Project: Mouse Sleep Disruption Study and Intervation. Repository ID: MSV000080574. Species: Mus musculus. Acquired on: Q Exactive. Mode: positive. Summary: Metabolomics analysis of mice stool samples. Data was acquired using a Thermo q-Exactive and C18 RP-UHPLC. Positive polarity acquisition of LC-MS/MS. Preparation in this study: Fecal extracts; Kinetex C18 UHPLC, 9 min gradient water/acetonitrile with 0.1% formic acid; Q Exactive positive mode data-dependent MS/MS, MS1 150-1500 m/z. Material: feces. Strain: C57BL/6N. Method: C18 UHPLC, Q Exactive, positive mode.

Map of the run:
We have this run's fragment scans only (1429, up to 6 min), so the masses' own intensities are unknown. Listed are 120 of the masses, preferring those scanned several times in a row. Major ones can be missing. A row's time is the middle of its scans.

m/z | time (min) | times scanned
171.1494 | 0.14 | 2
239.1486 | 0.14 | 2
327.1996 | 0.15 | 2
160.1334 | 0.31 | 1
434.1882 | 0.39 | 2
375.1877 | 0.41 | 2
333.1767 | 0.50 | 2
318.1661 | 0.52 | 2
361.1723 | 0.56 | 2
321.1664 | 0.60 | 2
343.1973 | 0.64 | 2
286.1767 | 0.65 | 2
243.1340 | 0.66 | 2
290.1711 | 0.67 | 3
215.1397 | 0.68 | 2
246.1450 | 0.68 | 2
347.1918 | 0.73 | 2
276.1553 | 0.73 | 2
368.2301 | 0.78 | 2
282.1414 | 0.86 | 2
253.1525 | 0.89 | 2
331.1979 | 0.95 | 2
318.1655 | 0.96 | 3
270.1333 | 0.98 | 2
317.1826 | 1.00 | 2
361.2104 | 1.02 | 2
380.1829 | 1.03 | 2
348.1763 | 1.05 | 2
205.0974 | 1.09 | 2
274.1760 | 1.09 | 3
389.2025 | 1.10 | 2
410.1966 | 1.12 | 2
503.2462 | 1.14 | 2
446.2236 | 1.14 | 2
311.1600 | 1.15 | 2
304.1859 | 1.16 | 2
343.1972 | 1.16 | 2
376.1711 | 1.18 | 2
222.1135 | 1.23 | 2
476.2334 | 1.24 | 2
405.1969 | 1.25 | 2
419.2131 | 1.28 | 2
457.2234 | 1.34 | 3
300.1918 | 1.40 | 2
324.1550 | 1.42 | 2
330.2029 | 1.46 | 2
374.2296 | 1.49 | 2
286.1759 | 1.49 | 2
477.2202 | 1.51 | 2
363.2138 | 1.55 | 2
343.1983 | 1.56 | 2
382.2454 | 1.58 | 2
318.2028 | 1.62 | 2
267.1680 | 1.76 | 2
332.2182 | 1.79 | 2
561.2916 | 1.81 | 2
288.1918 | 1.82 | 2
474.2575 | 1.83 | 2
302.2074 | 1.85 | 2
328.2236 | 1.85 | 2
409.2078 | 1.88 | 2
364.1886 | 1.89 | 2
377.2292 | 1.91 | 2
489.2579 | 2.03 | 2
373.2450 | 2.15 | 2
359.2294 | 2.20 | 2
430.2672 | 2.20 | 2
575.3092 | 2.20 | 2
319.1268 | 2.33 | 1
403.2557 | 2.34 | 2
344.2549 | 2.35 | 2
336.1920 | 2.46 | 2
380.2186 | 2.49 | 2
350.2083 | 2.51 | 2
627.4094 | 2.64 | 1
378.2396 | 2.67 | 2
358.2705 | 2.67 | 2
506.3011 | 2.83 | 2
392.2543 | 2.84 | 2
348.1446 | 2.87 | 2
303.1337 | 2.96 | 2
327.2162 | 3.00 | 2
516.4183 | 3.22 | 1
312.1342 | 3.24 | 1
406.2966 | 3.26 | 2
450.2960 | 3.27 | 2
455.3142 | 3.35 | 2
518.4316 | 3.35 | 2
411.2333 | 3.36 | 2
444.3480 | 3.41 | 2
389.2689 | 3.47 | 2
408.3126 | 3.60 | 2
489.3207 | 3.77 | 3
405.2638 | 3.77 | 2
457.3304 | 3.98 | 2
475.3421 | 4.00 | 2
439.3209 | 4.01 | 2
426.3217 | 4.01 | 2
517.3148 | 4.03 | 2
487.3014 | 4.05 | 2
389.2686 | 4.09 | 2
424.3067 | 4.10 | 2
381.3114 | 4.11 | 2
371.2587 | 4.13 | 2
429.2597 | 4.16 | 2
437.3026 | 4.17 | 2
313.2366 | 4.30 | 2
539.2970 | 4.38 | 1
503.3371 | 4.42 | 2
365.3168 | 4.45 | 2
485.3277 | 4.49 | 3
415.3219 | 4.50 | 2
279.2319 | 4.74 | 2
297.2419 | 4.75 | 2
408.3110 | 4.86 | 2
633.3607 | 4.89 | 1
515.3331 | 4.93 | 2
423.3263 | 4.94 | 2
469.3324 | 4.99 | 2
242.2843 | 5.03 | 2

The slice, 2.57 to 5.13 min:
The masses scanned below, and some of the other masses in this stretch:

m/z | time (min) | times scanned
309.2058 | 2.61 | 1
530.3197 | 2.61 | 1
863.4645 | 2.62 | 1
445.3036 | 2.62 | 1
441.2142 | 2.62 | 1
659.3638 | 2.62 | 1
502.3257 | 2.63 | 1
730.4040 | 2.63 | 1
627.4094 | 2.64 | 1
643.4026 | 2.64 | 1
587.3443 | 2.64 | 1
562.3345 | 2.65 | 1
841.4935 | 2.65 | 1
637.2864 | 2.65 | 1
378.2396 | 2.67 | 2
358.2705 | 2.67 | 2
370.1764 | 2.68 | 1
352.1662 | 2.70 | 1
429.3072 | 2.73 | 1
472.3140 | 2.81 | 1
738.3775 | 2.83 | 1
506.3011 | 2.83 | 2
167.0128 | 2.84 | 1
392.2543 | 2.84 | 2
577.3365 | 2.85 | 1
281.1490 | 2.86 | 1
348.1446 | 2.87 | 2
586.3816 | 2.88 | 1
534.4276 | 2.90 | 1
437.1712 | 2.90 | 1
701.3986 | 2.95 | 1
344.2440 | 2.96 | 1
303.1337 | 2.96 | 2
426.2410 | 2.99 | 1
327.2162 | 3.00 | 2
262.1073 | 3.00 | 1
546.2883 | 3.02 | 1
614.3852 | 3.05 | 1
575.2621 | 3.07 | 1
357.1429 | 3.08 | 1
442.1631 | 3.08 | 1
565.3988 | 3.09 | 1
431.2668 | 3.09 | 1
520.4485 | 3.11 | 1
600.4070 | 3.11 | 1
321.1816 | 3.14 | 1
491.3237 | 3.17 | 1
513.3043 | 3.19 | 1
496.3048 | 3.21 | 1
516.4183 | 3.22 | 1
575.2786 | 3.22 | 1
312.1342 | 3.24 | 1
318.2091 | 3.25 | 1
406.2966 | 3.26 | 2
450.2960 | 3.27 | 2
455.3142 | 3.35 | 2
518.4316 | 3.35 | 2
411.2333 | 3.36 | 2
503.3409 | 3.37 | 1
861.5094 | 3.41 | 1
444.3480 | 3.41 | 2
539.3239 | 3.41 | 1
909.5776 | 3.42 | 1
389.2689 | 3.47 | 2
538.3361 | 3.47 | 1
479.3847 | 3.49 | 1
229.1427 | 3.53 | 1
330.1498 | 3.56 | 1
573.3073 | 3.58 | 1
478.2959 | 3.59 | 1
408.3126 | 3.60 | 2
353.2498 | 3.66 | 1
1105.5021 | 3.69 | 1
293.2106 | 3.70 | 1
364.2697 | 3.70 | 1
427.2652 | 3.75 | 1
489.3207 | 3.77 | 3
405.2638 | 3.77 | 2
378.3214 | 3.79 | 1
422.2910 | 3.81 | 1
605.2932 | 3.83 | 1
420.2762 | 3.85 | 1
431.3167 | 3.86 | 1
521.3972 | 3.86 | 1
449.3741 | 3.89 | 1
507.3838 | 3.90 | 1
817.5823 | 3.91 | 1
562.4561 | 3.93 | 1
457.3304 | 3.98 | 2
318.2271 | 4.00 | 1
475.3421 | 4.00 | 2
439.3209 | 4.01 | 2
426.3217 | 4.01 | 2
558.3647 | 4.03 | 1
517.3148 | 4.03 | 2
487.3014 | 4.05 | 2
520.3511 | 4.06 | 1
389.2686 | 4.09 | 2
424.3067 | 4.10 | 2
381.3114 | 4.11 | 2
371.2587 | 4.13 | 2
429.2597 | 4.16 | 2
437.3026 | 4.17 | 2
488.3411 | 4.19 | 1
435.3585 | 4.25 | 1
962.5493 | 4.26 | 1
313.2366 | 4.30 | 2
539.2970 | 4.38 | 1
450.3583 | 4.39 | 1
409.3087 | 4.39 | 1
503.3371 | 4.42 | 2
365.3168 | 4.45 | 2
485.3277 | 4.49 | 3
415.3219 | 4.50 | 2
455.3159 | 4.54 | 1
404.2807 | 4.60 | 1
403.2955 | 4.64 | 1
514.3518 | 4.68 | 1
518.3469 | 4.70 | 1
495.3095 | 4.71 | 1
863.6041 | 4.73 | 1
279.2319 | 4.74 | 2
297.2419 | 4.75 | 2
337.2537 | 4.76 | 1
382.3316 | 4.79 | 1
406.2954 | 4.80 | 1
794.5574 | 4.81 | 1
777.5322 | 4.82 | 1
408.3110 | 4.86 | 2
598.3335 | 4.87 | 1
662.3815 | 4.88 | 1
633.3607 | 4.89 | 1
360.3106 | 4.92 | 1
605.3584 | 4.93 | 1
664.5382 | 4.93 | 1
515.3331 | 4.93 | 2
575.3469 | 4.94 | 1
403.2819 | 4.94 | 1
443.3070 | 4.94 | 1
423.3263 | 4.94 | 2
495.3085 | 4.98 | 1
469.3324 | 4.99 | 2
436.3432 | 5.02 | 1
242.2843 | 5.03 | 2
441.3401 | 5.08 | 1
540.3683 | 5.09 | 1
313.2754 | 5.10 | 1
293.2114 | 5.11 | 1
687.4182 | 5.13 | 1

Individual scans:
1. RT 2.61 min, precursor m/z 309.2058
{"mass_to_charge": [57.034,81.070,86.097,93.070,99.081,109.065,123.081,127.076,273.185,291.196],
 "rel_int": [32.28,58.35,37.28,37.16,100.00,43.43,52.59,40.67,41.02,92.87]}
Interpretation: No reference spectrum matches. No formula scored well. Neutral losses: H2O to 291.196, 2 H2O to 273.185. By mass alone: 93.070 C7H9+, 86.097 C5H12N+, 81.070 C6H9+, 57.034 C3H5O+. Often a marker: 86.097 (leucine or isoleucine immonium); isomers are possible.

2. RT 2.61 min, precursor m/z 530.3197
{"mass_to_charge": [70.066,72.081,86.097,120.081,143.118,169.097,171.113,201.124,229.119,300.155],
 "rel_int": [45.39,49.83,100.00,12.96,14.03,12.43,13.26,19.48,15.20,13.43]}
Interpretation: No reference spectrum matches. No formula scored well. By mass alone: 86.097 C5H12N+, 72.081 C4H10N+, 70.066 C4H8N+. Often a marker: 86.097 (leucine or isoleucine immonium), 70.066 (proline immonium); isomers are possible.

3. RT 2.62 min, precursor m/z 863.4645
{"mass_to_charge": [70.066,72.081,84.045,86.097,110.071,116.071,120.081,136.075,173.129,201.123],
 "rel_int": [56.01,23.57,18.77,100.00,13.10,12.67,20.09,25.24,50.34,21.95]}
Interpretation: Ion C42H64N8NaO10+, likely [M+Na]+ of C42H64N8O10; structure open. Another ion of the same compound would help confirm this. Confidence 0.74.
Peak assignments: 201.123 C9H17N2O3+; 173.129 C8H17N2O2+; 136.075 C8H10NO+; 116.071 C5H10NO2+; 110.071 C5H8N3+; 86.097 C5H12N+; 84.045 C4H6NO+; 72.081 C4H10N+; 70.066 C4H8N+

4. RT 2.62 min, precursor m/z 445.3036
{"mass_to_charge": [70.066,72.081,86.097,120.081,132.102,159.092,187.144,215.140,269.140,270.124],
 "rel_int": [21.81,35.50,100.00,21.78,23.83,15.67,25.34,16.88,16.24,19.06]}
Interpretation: Ion C21H41N4O6+, likely [M+H]+ of C21H40N4O6; structure open. This scan alone may not settle the call. Confidence 0.85.
Peak assignments: 269.140 C14H21O5+; 215.140 C10H19N2O3+; 187.144 C9H19N2O2+; 159.092 C10H11N2+; 132.102 C6H14NO2+; 86.097 C5H12N+; 72.081 C4H10N+; 70.066 C4H8N+

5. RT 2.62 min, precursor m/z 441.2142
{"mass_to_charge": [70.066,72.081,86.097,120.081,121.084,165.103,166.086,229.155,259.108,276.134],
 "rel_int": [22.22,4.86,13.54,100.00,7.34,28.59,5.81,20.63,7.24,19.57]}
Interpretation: Likely Phe-Gln-Phe, NC(=O)CCC(NC(=O)C(N)Cc1ccccc1)C(=O)NC(Cc1ccccc1)C(=O)O or a close isomer (C23H28N4O5, [M+H]+). Confidence 0.74.
Peak assignments: 276.134 C14H18N3O3+; 259.108 C14H15N2O3+; 229.155 C11H21N2O3+; 166.086 C9H12NO2+; 165.103 C9H13N2O+; 86.097 C5H12N+; 72.081 C4H10N+; 70.066 C4H8N+

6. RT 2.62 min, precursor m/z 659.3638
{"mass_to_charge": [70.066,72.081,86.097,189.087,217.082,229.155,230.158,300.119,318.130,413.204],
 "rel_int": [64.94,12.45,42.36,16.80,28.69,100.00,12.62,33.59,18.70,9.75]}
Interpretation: Tentative composition C29H51N6O11+. The call may need more than this one scan. Confidence 0.60.
Peak assignments: 300.119 C12H18N3O6+; 229.155 C11H21N2O3+; 189.087 C7H13N2O4+; 86.097 C5H12N+; 72.081 C4H10N+; 70.066 C4H8N+

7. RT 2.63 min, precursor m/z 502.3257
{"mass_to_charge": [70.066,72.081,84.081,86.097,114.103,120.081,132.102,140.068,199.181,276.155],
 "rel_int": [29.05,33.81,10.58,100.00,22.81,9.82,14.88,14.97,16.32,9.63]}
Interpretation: Ion C23H44N5O7+, likely [M+H]+ of C23H43N5O7; structure open. This scan alone may not settle the call. Confidence 0.88.
Peak assignments: 276.155 C11H22N3O5+; 199.181 C11H23N2O+; 132.102 C6H14NO2+; 114.103 C5H12N3+; 86.097 C5H12N+; 84.081 C5H10N+; 72.081 C4H10N+; 70.066 C4H8N+

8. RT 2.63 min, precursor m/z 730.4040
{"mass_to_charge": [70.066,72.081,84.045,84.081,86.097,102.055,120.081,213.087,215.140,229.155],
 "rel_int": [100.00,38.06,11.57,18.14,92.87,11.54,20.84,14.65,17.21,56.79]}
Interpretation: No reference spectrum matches. No formula scored well. By mass alone: 102.055 C4H8NO2+, 86.097 C5H12N+, 84.081 C5H10N+, 84.045 C4H6NO+, 72.081 C4H10N+, 70.066 C4H8N+. Often a marker: 86.097 (leucine or isoleucine immonium), 84.081 (lysine or pipecolate immonium), 70.066 (proline immonium); isomers are possible.

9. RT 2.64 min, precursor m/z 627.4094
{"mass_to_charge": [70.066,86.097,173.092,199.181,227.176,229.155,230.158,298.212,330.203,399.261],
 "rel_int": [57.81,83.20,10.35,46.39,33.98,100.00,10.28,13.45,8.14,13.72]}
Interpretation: Tentative composition C30H55N6O8+. Confidence 0.56.
Peak assignments: 399.261 C19H35N4O5+; 330.203 C15H28N3O5+; 298.212 C15H28N3O3+; 229.155 C11H21N2O3+; 227.176 C12H23N2O2+; 199.181 C11H23N2O+; 173.092 C7H13N2O3+; 86.097 C5H12N+; 70.066 C4H8N+

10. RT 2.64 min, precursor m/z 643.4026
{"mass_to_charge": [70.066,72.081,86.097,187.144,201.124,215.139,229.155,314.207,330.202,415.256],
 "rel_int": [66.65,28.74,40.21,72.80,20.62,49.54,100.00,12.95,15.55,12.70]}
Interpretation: Ion C30H55N6O9+, likely [M+H]+ of C30H54N6O9; structure open. Confidence 0.80.
Peak assignments: 415.256 C19H35N4O6+; 330.202 C15H28N3O5+; 314.207 C15H28N3O4+; 229.155 C11H21N2O3+; 215.139 C10H19N2O3+; 201.124 C9H17N2O3+; 187.144 C9H19N2O2+; 86.097 C5H12N+; 72.081 C4H10N+; 70.066 C4H8N+

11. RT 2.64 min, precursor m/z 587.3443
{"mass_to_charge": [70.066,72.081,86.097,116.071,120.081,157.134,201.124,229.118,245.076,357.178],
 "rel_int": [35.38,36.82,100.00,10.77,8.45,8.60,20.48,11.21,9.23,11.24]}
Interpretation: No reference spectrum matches. No formula scored well. By mass alone: 116.071 C5H10NO2+, 86.097 C5H12N+, 72.081 C4H10N+, 70.066 C4H8N+. Often a marker: 86.097 (leucine or isoleucine immonium), 70.066 (proline immonium); isomers are possible.

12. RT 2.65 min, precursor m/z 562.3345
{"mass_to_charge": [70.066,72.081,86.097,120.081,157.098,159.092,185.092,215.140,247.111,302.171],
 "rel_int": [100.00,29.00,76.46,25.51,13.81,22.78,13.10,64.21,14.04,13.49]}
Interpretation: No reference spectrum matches. No formula scored well. By mass alone: 159.092 C10H11N2+, 86.097 C5H12N+, 72.081 C4H10N+, 70.066 C4H8N+. Often a marker: 159.092 (tryptophan immonium), 86.097 (leucine or isoleucine immonium), 70.066 (proline immonium); isomers are possible.

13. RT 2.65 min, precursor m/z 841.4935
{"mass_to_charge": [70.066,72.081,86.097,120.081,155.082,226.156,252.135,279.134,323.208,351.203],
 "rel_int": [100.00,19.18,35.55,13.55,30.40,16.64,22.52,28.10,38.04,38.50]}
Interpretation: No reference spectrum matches. No formula scored well. By mass alone: 86.097 C5H12N+, 72.081 C4H10N+, 70.066 C4H8N+. Often a marker: 86.097 (leucine or isoleucine immonium), 70.066 (proline immonium); isomers are possible.

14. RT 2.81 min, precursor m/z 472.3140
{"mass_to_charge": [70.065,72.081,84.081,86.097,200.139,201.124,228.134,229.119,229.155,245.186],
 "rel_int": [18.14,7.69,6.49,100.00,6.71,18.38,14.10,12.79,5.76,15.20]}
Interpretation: Composition C22H42N5O6+; not identified further. Confidence 0.93.
Peak assignments: 245.186 C12H25N2O3+; 229.155 C11H21N2O3+; 229.119 C10H17N2O4+; 228.134 C10H18N3O3+; 201.124 C9H17N2O3+; 200.139 C9H18N3O2+; 86.097 C5H12N+; 84.081 C5H10N+; 72.081 C4H10N+; 70.065 C4H8N+

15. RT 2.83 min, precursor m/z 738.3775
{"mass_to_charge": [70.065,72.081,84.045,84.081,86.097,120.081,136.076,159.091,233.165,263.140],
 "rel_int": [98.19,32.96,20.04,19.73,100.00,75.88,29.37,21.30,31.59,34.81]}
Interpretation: Composition C37H52N7O9+; not identified further. Confidence 0.98. Class: Carboxylic acids and derivatives.
Peak assignments: 263.140 C14H19N2O3+; 233.165 C14H21N2O+; 159.091 C10H11N2+; 136.076 C8H10NO+; 86.097 C5H12N+; 84.081 C5H10N+; 84.045 C4H6NO+; 72.081 C4H10N+; 70.065 C4H8N+

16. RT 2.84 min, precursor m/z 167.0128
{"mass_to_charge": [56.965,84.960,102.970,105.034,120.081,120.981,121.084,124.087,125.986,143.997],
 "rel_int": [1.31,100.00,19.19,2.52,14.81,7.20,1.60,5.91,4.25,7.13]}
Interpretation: Probably not a sample metabolite as such: calcium adduct ion, CaC5H7N2O2+. Confidence 0.86.

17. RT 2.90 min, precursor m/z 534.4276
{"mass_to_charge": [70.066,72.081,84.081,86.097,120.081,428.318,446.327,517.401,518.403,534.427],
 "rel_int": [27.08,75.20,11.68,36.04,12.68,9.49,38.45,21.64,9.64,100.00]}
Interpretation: Ion C31H56N3O4+, likely [M+H]+ of C31H55N3O4; structure open. Confidence 0.92.
Structure candidates for C31H55N3O4 [M+H]+, most likely first: CC(CCC(=O)NCCCNCCCCN)C1CCC2C3C(=O)C(O)C4CC(O)CCC4(C)C3CCC12C (in silico), p=13%; something else, p=87%
Peak assignments: 534.427 precursor; 517.401 C31H53N2O4+; 446.327 C27H44NO4+; 86.097 C5H12N+; 84.081 C5H10N+; 72.081 C4H10N+; 70.066 C4H8N+

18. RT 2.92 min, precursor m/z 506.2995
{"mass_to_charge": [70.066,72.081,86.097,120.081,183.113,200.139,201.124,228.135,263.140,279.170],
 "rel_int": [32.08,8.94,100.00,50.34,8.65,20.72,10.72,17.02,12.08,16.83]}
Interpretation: Ion C25H40N5O6+, likely [M+H]+ of C25H39N5O6; structure open. Confidence 0.91.
Peak assignments: 279.170 C15H23N2O3+; 263.140 C14H19N2O3+; 228.135 C10H18N3O3+; 201.124 C9H17N2O3+; 200.139 C9H18N3O2+; 183.113 C9H15N2O2+; 86.097 C5H12N+; 72.081 C4H10N+; 70.066 C4H8N+

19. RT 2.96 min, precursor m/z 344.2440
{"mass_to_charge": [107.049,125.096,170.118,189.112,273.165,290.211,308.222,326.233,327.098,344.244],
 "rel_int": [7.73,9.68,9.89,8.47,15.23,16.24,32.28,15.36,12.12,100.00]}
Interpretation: Composition C18H34NO5+; not identified further. Confidence 0.92.
Peak assignments: 344.244 precursor; 326.233 C18H32NO4+; 308.222 C18H30NO3+; 290.211 C18H28NO2+; 189.112 C9H17O4+; 170.118 C9H16NO2+; 125.096 C8H13O+; 107.049 C7H7O+

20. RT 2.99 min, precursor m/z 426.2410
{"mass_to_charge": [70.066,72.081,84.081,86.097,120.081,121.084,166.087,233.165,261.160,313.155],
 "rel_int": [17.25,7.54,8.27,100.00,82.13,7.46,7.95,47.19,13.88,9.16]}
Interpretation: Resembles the [M+H]+ spectrum of H-Leu-Phe-OH (CC(C)CC(N)C(=O)NC(Cc1ccccc1)C(=O)O, m/z 279.1703); the precursor differs by +C9H9NO. Likely C24H31N3O4, observed as [M+H]+. Suggests a phenylalanine residue added. The scaffold is a hypothesis.
Peak assignments: 313.155 C18H21N2O3+; 233.165 C14H21N2O+; 166.087 C9H12NO2+; 86.097 C5H12N+; 84.081 C5H10N+; 72.081 C4H10N+; 70.066 C4H8N+

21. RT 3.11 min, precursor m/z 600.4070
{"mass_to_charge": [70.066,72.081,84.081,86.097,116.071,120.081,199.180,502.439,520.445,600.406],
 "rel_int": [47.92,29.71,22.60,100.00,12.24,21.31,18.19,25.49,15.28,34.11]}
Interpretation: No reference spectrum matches. No formula scored well. By mass alone: 116.071 C5H10NO2+, 86.097 C5H12N+, 84.081 C5H10N+, 72.081 C4H10N+, 70.066 C4H8N+. Often a marker: 86.097 (leucine or isoleucine immonium), 84.081 (lysine or pipecolate immonium), 70.066 (proline immonium); isomers are possible.

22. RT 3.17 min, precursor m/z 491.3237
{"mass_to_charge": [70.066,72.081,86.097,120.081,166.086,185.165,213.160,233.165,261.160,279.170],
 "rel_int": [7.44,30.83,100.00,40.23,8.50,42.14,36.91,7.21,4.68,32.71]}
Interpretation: Tentatively CC(C)CC(N)C(=O)NC(CC(C)C)C(=O)NC(C(=O)NC(Cc1ccccc1)C(=O)O)C(C)C or a related isomer (C26H42N4O5, [M+H]+). Confidence 0.53.
Peak assignments: 279.170 C15H23N2O3+; 261.160 C15H21N2O2+; 233.165 C14H21N2O+; 213.160 C11H21N2O2+; 185.165 C10H21N2O+; 166.086 C9H12NO2+; 86.097 C5H12N+; 72.081 C4H10N+; 70.066 C4H8N+

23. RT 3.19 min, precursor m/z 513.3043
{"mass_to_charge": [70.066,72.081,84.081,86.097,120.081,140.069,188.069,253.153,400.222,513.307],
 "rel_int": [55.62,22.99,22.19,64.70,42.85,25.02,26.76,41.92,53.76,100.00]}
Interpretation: Elutes with scan 22, and the two masses fit one molecule, C26H42N4O5, as [M+H]+ there and [M+Na]+ here. The ion is then C26H42N4NaO5+.
Peak assignments: 513.307 precursor; 253.153 C11H22N2NaO3+; 188.069 C9H11NNaO2+; 140.069 C5H11NNaO2+; 86.097 C5H12N+; 84.081 C5H10N+; 72.081 C4H10N+; 70.066 C4H8N+

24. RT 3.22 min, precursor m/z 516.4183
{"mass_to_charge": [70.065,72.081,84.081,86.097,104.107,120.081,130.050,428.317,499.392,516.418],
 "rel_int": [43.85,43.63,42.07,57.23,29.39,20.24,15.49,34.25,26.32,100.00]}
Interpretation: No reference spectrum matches. Ranked ion formulas (unconfirmed): C31H54N3O3+ 0.66. Under C31H54N3O3+: fragments: 499.392 C31H51N2O3+, 428.317 C27H42NO3+, 130.050 C5H8NO3+, 104.107 C5H14NO+, 86.097 C5H12N+, 84.081 C5H10N+, 72.081 C4H10N+, 70.065 C4H8N+. Neutral losses: NH3 to 499.392.

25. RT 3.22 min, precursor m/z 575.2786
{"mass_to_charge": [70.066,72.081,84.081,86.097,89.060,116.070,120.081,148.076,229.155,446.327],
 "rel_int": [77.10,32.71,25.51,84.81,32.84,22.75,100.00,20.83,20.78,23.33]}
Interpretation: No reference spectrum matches. No formula scored well. By mass alone: 116.070 C5H10NO2+, 89.060 C4H9O2+, 86.097 C5H12N+, 84.081 C5H10N+, 72.081 C4H10N+, 70.066 C4H8N+. Often a marker: 89.060 (polyethylene glycol unit), 86.097 (leucine or isoleucine immonium), 84.081 (lysine or pipecolate immonium); isomers are possible.

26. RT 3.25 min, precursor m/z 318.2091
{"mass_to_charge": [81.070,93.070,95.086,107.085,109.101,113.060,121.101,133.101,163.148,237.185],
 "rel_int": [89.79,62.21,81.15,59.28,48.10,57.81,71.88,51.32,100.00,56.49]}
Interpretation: Composition C16H32NO3S+; not identified further. Confidence 0.91.
Peak assignments: 237.185 C15H25O2+; 163.148 C12H19+; 133.101 C10H13+; 121.101 C9H13+; 113.060 C6H9O2+; 109.101 C8H13+; 107.085 C8H11+; 95.086 C7H11+; 93.070 C7H9+; 81.070 C6H9+

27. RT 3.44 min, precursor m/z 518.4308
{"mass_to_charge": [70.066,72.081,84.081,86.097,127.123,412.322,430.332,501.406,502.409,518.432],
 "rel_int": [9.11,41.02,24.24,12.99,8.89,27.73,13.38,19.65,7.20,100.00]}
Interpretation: Ion C31H56N3O3+, likely [M+H]+ of C31H55N3O3; structure open. Confidence 0.92.
Structure candidates for C31H55N3O3 [M+H]+, most likely first: CC(=CCC(=O)NCCCNCCCCN)C1CCC2C3C(O)CC4CC(O)CCC4(C)C3CCC12C (in silico), p=10%; something else, p=90%
Peak assignments: 518.432 precursor; 501.406 C31H53N2O3+; 430.332 C27H44NO3+; 127.123 C7H15N2+; 86.097 C5H12N+; 84.081 C5H10N+; 72.081 C4H10N+; 70.066 C4H8N+

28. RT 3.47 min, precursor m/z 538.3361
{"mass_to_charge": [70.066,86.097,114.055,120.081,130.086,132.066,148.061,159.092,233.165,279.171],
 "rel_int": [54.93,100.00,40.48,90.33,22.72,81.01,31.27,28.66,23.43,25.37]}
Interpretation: Tentative composition C29H48NO8+. This scan alone may not settle the call. Confidence 0.71.
Peak assignments: 148.061 C5H10NO4+; 132.066 C5H10NO3+; 130.086 C6H12NO2+; 114.055 C5H8NO2+; 86.097 C5H12N+; 70.066 C4H8N+

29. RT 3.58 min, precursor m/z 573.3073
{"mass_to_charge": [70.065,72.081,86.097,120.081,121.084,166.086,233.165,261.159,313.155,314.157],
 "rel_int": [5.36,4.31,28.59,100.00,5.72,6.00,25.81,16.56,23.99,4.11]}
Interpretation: Ion C33H41N4O5+, likely [M+H]+ of C33H40N4O5; structure open. Confidence 0.94.
Structure candidates for C33H40N4O5 [M+H]+, most likely first: CCC(C)C(NC(=O)C(N)Cc1ccccc1)C(=O)NC(Cc1ccccc1)C(=O)NC(Cc1ccccc1)C(=O)O (in silico), p=6%; CC(C)CC(N)C(=O)NC(Cc1ccccc1)C(=O)NC(Cc1ccccc1)C(=O)NC(Cc1ccccc1)C(=O)O (in silico), p=5%; something else, p=89%
Peak assignments: 313.155 C18H21N2O3+; 261.159 C15H21N2O2+; 233.165 C14H21N2O+; 166.086 C9H12NO2+; 86.097 C5H12N+; 72.081 C4H10N+; 70.065 C4H8N+

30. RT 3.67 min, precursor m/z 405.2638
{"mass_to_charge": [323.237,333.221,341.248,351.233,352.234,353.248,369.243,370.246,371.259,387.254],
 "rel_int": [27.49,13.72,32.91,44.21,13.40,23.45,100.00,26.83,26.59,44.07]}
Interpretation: Tentative: 3a-7,12-diketo-cholanic-acid (C24H36O5, [M+H]+), CC(CCC(=O)O)C1CCC2C3C(=O)CC4CC(O)CCC4(C)C3CC(=O)C12C, or a close isomer.
Peak assignments: 387.254 C24H35O4+; 369.243 C24H33O3+; 351.233 C24H31O2+; 341.248 C23H33O2+; 333.221 C24H29O+; 323.237 C23H31O+

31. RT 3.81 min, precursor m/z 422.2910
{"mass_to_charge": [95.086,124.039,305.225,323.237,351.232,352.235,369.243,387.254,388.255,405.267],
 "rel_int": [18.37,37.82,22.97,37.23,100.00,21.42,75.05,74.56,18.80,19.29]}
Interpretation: Comes out with scan 30, and together they fit one molecule, C24H36O5, as [M+H]+ there and [M+NH4]+ here. So this ion is probably C24H40NO5+.
Peak assignments: 387.254 C24H35O4+; 369.243 C24H33O3+; 351.232 C24H31O2+; 323.237 C23H31O+; 305.225 C23H29+; 95.086 C7H11+

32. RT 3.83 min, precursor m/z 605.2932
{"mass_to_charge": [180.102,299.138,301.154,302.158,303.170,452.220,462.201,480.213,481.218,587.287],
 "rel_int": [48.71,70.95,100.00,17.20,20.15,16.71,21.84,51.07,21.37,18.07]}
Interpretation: Ion C33H41N4O7+, likely [M+H]+ of C33H40N4O7; structure open. Confidence 0.91.
Peak assignments: 587.287 C33H39N4O6+; 480.213 C26H30N3O6+; 462.201 C26H28N3O5+; 303.170 C17H23N2O3+; 301.154 C17H21N2O3+; 299.138 C17H19N2O3+; 180.102 C10H14NO2+

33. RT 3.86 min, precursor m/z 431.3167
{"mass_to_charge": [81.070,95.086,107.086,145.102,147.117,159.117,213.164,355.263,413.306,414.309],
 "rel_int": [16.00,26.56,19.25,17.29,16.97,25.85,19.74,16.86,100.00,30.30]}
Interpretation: [M+H-2H2O]+ of C27H46O6: CC(CCCC(CO)C(=O)O)C1CCC2C3C(O)CC4CC(O)CCC4(C)C3CC(O)C12C, or an isomer much like it. Confidence 0.90. Class: Steroids and steroid derivatives.
Structure candidates for C27H46O6 [M+H-2H2O]+, most likely first: CC(CCCC(CO)C(=O)O)C1CCC2C3C(O)CC4CC(O)CCC4(C)C3CC(O)C12C, p=32%; CC(CCC(O)C(C)C(=O)O)C1CCC2C3C(O)CC4CC(O)CCC4(C)C3CC(O)C12C, p=7%; CC(CC(O)CC(C)C1CCC2C3C(O)CC4CC(O)CCC4(C)C3CC(O)C12C)C(=O)O, p=4%; something else, p=57%
Peak assignments: 413.306 C27H41O3+; 355.263 C24H35O2+; 213.164 C16H21+; 159.117 C12H15+; 147.117 C11H15+; 145.102 C11H13+; 107.086 C8H11+; 95.086 C7H11+; 81.070 C6H9+

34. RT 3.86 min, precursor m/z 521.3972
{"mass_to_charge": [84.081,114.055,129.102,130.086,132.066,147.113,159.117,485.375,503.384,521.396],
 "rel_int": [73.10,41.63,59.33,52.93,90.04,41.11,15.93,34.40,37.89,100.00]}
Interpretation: Ion C30H53N2O5+, likely [M+H]+ of C30H52N2O5; structure open. Confidence 0.94.
Peak assignments: 521.396 precursor; 503.384 C30H51N2O4+; 485.375 C30H49N2O3+; 159.117 C12H15+; 147.113 C6H15N2O2+; 132.066 C5H10NO3+; 130.086 C6H12NO2+; 129.102 C6H13N2O+; 114.055 C5H8NO2+; 84.081 C5H10N+

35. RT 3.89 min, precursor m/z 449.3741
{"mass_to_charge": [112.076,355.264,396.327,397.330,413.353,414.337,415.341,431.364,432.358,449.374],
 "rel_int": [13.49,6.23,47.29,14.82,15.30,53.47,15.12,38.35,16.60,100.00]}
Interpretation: Ion C27H49N2O3+, likely [M+H]+ of C27H48N2O3; structure open. Confidence 0.80.
Structure candidates for C27H48N2O3 [M+H]+, most likely first: CC(CCC(=O)NCCCN)C1CCC2C3CCC4CC(O)CCC4(C)C3CC(O)C12C (in silico), p=5%; CC(CCC(=O)NCCCN)C1CCC2C3CC(O)C4CC(O)CCC4(C)C3CCC12C (in silico), p=5%; something else, p=90%
Peak assignments: 449.374 precursor; 431.364 C27H47N2O2+; 414.337 C27H44NO2+; 413.353 C27H45N2O+; 396.327 C27H42NO+; 112.076 C6H10NO+

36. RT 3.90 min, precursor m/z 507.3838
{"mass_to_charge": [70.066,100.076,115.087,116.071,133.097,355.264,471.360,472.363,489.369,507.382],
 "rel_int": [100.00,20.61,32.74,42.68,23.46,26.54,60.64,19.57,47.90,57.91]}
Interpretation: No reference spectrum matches. No formula scored well. By mass alone: 133.097 C5H13N2O2+, 116.071 C5H10NO2+, 115.087 C5H11N2O+, 70.066 C4H8N+. Often a marker: 70.066 (proline immonium); isomers are possible.

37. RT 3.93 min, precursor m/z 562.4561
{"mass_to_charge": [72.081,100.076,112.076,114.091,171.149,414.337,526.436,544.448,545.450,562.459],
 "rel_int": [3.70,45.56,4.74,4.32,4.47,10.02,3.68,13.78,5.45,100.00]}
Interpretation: Ion C33H60N3O4+, likely [M+H]+ of C33H59N3O4; structure open. Confidence 0.93.
Peak assignments: 562.459 precursor; 544.448 C33H58N3O3+; 526.436 C33H56N3O2+; 414.337 C27H44NO2+; 171.149 C9H19N2O+; 114.091 C6H12NO+; 112.076 C6H10NO+; 100.076 C5H10NO+; 72.081 C4H10N+

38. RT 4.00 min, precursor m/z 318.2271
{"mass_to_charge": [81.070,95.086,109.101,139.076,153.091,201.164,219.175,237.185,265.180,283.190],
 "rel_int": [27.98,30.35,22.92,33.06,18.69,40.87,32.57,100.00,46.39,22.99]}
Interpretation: Composition C16H32NO5+; not identified further. Confidence 1.00.
Peak assignments: 283.190 C16H27O4+; 265.180 C16H25O3+; 237.185 C15H25O2+; 219.175 C15H23O+; 201.164 C15H21+; 153.091 C9H13O2+; 139.076 C8H11O2+; 109.101 C8H13+; 95.086 C7H11+; 81.070 C6H9+

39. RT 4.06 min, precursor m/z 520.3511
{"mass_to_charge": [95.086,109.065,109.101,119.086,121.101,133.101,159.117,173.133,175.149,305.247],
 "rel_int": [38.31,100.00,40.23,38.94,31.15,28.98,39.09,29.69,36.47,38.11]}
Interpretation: Precursor ion composition C26H50NO9+; no structure assigned.
Peak assignments: 175.149 C13H19+; 173.133 C13H17+; 159.117 C12H15+; 133.101 C10H13+; 121.101 C9H13+; 119.086 C9H11+; 109.101 C8H13+; 109.065 C7H9O+; 95.086 C7H11+

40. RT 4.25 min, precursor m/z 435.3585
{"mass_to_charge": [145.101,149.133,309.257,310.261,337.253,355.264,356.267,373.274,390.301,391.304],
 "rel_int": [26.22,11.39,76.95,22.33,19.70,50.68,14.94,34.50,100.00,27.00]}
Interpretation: Ion C26H47N2O3+, likely [M+NH4]+ of C26H43NO3; structure open. Confidence 0.87.
Structure candidates for C26H43NO3 [M+NH4]+, most likely first: CC(CCC(=O)N(C)C)C1CCC2C3CCC4CC(O)CCC4(C)C3CC(=O)C12C (in silico), p=18%; something else, p=82%
Peak assignments: 390.301 C24H40NO3+; 309.257 C23H33+; 149.133 C11H17+; 145.101 C11H13+

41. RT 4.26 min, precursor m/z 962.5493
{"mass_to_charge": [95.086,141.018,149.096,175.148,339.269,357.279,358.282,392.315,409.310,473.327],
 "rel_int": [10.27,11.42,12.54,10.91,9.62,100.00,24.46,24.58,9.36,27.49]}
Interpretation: Tentative composition C48H86NO14P2+. Another ion of the same compound would help confirm this. Confidence 0.73.
Peak assignments: 392.315 C24H42NO3+; 357.279 C24H37O2+; 339.269 C24H35O+; 175.148 C13H19+; 149.096 C10H13O+; 141.018 C6H5O4+; 95.086 C7H11+

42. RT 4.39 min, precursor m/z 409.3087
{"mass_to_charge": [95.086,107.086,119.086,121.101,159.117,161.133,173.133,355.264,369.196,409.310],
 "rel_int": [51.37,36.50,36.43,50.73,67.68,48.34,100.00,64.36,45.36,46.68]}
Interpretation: Tentative composition C28H41O2+. Another ion of the same compound would help confirm this. Confidence 0.86.
Peak assignments: 409.310 precursor; 355.264 C24H35O2+; 173.133 C13H17+; 161.133 C12H17+; 159.117 C12H15+; 121.101 C9H13+; 119.086 C9H11+; 107.086 C8H11+; 95.086 C7H11+

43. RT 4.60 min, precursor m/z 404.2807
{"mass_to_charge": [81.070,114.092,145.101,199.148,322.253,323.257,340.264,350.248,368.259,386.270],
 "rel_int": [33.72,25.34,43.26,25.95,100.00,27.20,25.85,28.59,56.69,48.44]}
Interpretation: Ion C24H38NO4+, likely [M+H]+ of C24H37NO4; structure open. Confidence 0.92.
Peak assignments: 386.270 C24H36NO3+; 368.259 C24H34NO2+; 350.248 C24H32NO+; 340.264 C23H34NO+; 322.253 C23H32N+; 199.148 C15H19+; 145.101 C11H13+; 114.092 C6H12NO+; 81.070 C6H9+

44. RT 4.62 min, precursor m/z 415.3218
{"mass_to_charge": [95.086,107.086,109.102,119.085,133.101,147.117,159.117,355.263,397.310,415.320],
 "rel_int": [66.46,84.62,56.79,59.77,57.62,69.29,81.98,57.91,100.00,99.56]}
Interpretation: Level 3: related to the [M+H-2H2O]+ ion of Latimerol, CC(CCCC(CO)CO)C1CCC2C3C(O)CC4CC(O)CCC4(C)C3CC(O)C12C, with -H2 (-2.0157 Da). That gives C27H43O3+. The formula is firmer than the structure.
Peak assignments: 415.320 precursor; 397.310 C27H41O2+; 159.117 C12H15+; 147.117 C11H15+; 133.101 C10H13+; 119.085 C9H11+; 109.102 C8H13+; 107.086 C8H11+; 95.086 C7H11+

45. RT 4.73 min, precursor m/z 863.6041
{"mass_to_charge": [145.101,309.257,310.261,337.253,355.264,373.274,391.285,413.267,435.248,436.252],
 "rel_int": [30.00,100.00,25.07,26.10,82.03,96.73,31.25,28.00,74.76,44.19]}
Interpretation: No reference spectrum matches. No formula scored well. By mass alone: 145.101 C11H13+.

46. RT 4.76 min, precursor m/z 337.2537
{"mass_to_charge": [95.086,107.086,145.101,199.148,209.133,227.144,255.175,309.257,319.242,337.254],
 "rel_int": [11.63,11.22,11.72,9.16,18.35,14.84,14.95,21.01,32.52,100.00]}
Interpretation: Composition C24H33O+; not identified further. Confidence 0.90.
Peak assignments: 337.254 precursor; 319.242 C24H31+; 309.257 C23H33+; 255.175 C18H23O+; 227.144 C16H19O+; 209.133 C16H17+; 199.148 C15H19+; 145.101 C11H13+; 107.086 C8H11+; 95.086 C7H11+

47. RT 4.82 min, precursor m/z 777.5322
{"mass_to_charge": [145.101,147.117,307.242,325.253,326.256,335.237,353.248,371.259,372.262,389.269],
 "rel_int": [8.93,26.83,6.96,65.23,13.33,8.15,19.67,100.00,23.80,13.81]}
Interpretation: Composition C48H73O8+; not identified further. Confidence 1.00. Class: Steroids and steroid derivatives.
Peak assignments: 389.269 C24H37O4+; 371.259 C24H35O3+; 353.248 C24H33O2+; 335.237 C24H31O+; 325.253 C23H33O+; 307.242 C23H31+; 147.117 C11H15+; 145.101 C11H13+

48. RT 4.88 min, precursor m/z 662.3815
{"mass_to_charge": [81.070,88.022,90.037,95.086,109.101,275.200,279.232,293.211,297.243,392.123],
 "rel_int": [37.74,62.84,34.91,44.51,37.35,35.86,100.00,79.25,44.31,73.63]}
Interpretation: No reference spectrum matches. No formula scored well. By mass alone: 109.101 C8H13+, 95.086 C7H11+, 81.070 C6H9+.

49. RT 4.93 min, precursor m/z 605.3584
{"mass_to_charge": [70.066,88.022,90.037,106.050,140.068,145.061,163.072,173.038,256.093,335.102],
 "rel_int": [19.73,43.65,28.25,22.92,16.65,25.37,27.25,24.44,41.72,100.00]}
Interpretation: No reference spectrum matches. No formula scored well. By mass alone: 145.061 C5H9N2O3+, 106.050 C3H8NO3+, 70.066 C4H8N+. Often a marker: 70.066 (proline immonium); isomers are possible.

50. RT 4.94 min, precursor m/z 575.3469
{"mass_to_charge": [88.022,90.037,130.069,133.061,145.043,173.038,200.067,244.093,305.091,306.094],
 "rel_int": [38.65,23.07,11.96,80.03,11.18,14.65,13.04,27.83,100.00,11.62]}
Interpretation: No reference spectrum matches. No formula scored well.

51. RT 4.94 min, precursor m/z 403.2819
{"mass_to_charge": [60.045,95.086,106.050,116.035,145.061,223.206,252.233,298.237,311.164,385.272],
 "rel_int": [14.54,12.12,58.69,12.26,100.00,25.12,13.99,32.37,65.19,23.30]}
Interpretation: Ion C20H39N2O6+, likely [M+H]+ of C20H38N2O6; structure open. Confidence 0.98.
Structure candidates for C20H38N2O6 [M+H]+, most likely first: CCCCCCCCCCCCC(O)CC(=O)NCC(=O)NC(CO)C(=O)O (in silico), p=8%; CC(C)CCCCCCCCCC(O)CC(=O)NCC(=O)NC(CO)C(=O)O (in silico), p=7%; something else, p=85%
Peak assignments: 385.272 C20H37N2O5+; 298.237 C17H32NO3+; 252.233 C16H30NO+; 223.206 C15H27O+; 145.061 C5H9N2O3+; 116.035 C4H6NO3+; 106.050 C3H8NO3+; 95.086 C7H11+; 60.045 C2H6NO+

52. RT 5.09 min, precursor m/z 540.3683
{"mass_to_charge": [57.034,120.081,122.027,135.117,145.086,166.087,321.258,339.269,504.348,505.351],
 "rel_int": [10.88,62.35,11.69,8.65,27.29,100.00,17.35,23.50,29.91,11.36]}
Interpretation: Putatively Phe-DCA (C33H49NO5, [M+H]+): CC(CCC(=O)NC(Cc1ccccc1)C(=O)O)C1CCC2C3CCC4CC(O)CCC4(C)C3CC(O)C12C Ambiguous: Phe-HDCA (CC(CCC(=O)NC(Cc1ccccc1)C(=O)O)C1CCC2C3CC(O)C4CC(O)CCC4(C)C3CCC12C) fits too.
Peak assignments: 504.348 C33H46NO3+; 339.269 C24H35O+; 321.258 C24H33+; 166.087 C9H12NO2+; 135.117 C10H15+

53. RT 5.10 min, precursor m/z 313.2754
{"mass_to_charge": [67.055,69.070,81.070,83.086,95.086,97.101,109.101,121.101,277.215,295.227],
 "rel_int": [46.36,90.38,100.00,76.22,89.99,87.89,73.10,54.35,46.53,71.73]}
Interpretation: Level 3: related to FA 18:1, with +CH2O (+30.0106 Da). That gives C19H36O3 ([M+H]+). The formula is firmer than the structure.
Peak assignments: 121.101 C9H13+; 109.101 C8H13+; 97.101 C7H13+; 95.086 C7H11+; 83.086 C6H11+; 81.070 C6H9+; 69.070 C5H9+; 67.055 C5H7+

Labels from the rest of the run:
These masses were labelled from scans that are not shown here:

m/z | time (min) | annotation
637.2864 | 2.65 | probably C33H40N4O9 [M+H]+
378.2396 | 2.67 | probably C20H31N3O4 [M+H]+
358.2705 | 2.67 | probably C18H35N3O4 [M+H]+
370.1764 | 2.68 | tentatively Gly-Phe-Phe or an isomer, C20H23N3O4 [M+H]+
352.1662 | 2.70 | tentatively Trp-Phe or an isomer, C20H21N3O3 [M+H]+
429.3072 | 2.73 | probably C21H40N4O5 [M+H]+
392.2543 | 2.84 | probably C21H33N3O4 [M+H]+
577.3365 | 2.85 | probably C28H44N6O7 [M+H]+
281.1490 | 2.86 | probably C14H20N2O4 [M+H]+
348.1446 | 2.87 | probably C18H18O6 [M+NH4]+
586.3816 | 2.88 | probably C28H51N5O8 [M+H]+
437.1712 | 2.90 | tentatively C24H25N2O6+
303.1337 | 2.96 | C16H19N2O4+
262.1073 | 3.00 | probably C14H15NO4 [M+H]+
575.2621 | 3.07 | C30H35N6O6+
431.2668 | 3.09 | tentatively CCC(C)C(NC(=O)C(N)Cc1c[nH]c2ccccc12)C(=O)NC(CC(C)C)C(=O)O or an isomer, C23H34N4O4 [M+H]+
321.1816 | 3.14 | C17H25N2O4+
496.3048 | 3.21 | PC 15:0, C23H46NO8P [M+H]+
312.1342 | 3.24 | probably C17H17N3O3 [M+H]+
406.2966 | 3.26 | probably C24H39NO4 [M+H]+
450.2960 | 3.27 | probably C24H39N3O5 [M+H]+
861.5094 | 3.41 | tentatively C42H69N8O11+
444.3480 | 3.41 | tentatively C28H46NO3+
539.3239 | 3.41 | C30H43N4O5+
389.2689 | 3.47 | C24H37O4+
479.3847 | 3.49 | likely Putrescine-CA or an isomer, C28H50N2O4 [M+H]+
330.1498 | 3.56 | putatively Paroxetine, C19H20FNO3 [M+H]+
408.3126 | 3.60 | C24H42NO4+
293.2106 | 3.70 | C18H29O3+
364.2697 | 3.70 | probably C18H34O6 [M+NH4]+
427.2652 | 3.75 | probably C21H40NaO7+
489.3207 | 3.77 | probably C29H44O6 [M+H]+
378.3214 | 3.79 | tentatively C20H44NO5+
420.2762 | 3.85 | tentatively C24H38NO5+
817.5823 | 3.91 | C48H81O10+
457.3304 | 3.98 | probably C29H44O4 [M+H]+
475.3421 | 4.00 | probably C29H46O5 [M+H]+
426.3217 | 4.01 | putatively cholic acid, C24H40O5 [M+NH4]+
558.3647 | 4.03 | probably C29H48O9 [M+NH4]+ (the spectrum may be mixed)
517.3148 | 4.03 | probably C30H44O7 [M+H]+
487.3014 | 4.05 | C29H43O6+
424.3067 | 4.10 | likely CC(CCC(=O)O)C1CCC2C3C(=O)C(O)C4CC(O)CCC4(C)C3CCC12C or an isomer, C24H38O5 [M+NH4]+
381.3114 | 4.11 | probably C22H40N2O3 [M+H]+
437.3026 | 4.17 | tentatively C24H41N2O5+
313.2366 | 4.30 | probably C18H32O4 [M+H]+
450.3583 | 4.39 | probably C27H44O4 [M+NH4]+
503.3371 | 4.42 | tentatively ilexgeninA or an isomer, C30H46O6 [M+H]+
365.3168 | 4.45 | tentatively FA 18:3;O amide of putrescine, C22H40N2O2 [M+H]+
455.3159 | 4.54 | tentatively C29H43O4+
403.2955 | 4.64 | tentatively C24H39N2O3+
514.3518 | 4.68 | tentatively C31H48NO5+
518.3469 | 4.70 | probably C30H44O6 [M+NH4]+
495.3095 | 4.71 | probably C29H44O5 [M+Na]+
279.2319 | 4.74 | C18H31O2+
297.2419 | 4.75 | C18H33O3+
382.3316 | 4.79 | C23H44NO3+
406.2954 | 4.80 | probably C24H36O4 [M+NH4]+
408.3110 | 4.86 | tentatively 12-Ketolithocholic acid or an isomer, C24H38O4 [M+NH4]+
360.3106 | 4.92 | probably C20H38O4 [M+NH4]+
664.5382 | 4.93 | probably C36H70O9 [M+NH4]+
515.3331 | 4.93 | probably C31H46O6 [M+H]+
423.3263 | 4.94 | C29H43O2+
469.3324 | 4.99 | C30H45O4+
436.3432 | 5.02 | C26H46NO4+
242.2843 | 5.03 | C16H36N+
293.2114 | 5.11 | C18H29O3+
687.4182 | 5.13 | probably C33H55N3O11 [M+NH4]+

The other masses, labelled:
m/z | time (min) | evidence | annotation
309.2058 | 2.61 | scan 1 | not assigned
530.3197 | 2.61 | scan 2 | not assigned
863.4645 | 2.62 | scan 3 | probably C42H64N8O10 [M+Na]+
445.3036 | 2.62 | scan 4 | probably C21H40N4O6 [M+H]+
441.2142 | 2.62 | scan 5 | likely Phe-Gln-Phe or an isomer, C23H28N4O5 [M+H]+
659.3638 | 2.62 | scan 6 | tentatively C29H51N6O11+
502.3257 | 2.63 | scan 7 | probably C23H43N5O7 [M+H]+
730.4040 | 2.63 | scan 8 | not assigned
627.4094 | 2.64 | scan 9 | tentatively C30H55N6O8+
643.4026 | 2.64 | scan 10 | probably C30H54N6O9 [M+H]+
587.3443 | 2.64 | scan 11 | not assigned
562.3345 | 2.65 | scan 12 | not assigned
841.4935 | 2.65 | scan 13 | not assigned
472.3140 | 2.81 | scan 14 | C22H42N5O6+
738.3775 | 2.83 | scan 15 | C37H52N7O9+
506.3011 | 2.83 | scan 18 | probably C25H39N5O6 [M+H]+
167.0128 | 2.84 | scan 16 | probably a calcium adduct ion
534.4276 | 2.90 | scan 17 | probably C31H55N3O4 [M+H]+
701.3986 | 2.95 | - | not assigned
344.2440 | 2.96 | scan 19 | C18H34NO5+
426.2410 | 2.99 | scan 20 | probably C24H31N3O4 [M+H]+
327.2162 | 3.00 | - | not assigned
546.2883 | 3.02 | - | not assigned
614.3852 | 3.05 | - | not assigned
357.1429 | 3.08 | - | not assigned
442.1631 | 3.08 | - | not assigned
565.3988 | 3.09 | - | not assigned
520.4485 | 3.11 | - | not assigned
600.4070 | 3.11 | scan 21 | not assigned
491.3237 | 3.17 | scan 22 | tentatively CC(C)CC(N)C(=O)NC(CC(C)C)C(=O)NC(C(=O)NC(Cc1ccccc1)C(=O)O)C(C)C or an isomer, C26H42N4O5 [M+H]+
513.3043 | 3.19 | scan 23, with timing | probably [M+Na]+ of the molecule that gives 491.3237 (C26H42N4O5)
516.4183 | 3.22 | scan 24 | not assigned
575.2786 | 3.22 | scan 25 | not assigned
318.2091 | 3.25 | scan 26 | C16H32NO3S+
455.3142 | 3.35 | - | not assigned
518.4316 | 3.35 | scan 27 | probably C31H55N3O3 [M+H]+
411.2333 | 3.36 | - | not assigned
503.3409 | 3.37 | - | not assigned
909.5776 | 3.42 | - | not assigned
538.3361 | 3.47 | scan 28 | tentatively C29H48NO8+
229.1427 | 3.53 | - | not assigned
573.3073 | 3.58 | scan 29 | probably C33H40N4O5 [M+H]+
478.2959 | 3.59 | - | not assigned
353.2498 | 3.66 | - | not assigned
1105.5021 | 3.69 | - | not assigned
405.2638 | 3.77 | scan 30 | tentatively 3a-7,12-diketo-cholanic-acid or an isomer, C24H36O5 [M+H]+
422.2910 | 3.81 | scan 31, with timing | probably [M+NH4]+ of the molecule that gives 405.2638 (tentatively 3a-7,12-diketo-cholanic-acid or an isomer)
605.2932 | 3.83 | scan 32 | probably C33H40N4O7 [M+H]+
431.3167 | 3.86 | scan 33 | CC(CCCC(CO)C(=O)O)C1CCC2C3C(O)CC4CC(O)CCC4(C)C3CC(O)C12C or an isomer, C27H46O6 [M+H-2H2O]+
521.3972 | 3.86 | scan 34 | probably C30H52N2O5 [M+H]+
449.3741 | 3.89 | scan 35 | probably C27H48N2O3 [M+H]+
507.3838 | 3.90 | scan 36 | not assigned
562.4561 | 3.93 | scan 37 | probably C33H59N3O4 [M+H]+
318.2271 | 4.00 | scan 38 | C16H32NO5+
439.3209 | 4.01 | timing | probably [M+H-2H2O]+ of the molecule that gives 475.3421 (C29H46O5)
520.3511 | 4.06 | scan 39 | C26H50NO9+
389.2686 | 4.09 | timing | probably [M+H-H2O]+ of the molecule that gives 424.3067 (C24H38O5)
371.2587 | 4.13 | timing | probably [M+H-2H2O]+ of the molecule that gives 424.3067 (C24H38O5)
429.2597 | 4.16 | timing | probably [M+Na]+ of the molecule that gives 424.3067 (C24H38O5)
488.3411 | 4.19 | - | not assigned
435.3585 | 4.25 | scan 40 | probably C26H43NO3 [M+NH4]+
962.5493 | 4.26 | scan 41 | tentatively C48H86NO14P2+
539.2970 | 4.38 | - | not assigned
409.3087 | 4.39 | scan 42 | tentatively C28H41O2+
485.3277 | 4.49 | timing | probably [M+H-H2O]+ of the molecule that gives 503.3371 (tentatively ilexgeninA or an isomer)
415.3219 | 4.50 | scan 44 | C27H43O3+
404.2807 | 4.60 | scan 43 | probably C24H37NO4 [M+H]+
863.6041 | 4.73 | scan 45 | not assigned
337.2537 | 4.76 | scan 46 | C24H33O+
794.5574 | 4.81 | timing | probably [2M+NH4]+ of the molecule that gives 406.2954 (C24H36O4)
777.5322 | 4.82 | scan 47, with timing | probably [2M+H]+ of the molecule that gives 406.2954 (C24H36O4)
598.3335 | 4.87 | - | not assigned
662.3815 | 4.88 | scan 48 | not assigned
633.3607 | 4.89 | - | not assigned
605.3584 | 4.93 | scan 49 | not assigned
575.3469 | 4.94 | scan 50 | not assigned
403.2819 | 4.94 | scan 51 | probably C20H38N2O6 [M+H]+
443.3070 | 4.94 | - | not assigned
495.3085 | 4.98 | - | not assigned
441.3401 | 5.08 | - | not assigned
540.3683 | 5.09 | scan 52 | putatively Phe-DCA or an isomer, C33H49NO5 [M+H]+
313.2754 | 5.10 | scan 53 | probably C19H36O3 [M+H]+

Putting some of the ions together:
- At 3.17 min, 2 masses probably come from one molecule, tentatively CC(C)CC(N)C(=O)NC(CC(C)C)C(=O)NC(C(=O)NC(Cc1ccccc1)C(=O)O)C(C)C or an isomer (C26H42N4O5): 491.3237 [M+H]+ and 513.3043 [M+Na]+.
- At 3.77 min, 2 masses probably come from one molecule, tentatively 3a-7,12-diketo-cholanic-acid or an isomer (C24H36O5): 405.2638 [M+H]+ and 422.2910 [M+NH4]+.
- At 4.00 min, 2 masses probably come from one molecule, C29H46O5: 475.3421 [M+H]+ and 439.3209 [M+H-2H2O]+.
- At 4.10 min, 4 masses probably come from one molecule, likely CC(CCC(=O)O)C1CCC2C3C(=O)C(O)C4CC(O)CCC4(C)C3CCC12C or an isomer (C24H38O5): 424.3067 [M+NH4]+, 429.2597 [M+Na]+, 389.2686 [M+H-H2O]+ and 371.2587 [M+H-2H2O]+.
- At 4.42 min, 2 masses probably come from one molecule, tentatively ilexgeninA or an isomer (C30H46O6): 503.3371 [M+H]+ and 485.3277 [M+H-H2O]+.
- At 4.80 min, 3 masses probably come from one molecule, C24H36O4: 406.2954 [M+NH4]+, 777.5322 [2M+H]+ and 794.5574 [2M+NH4]+.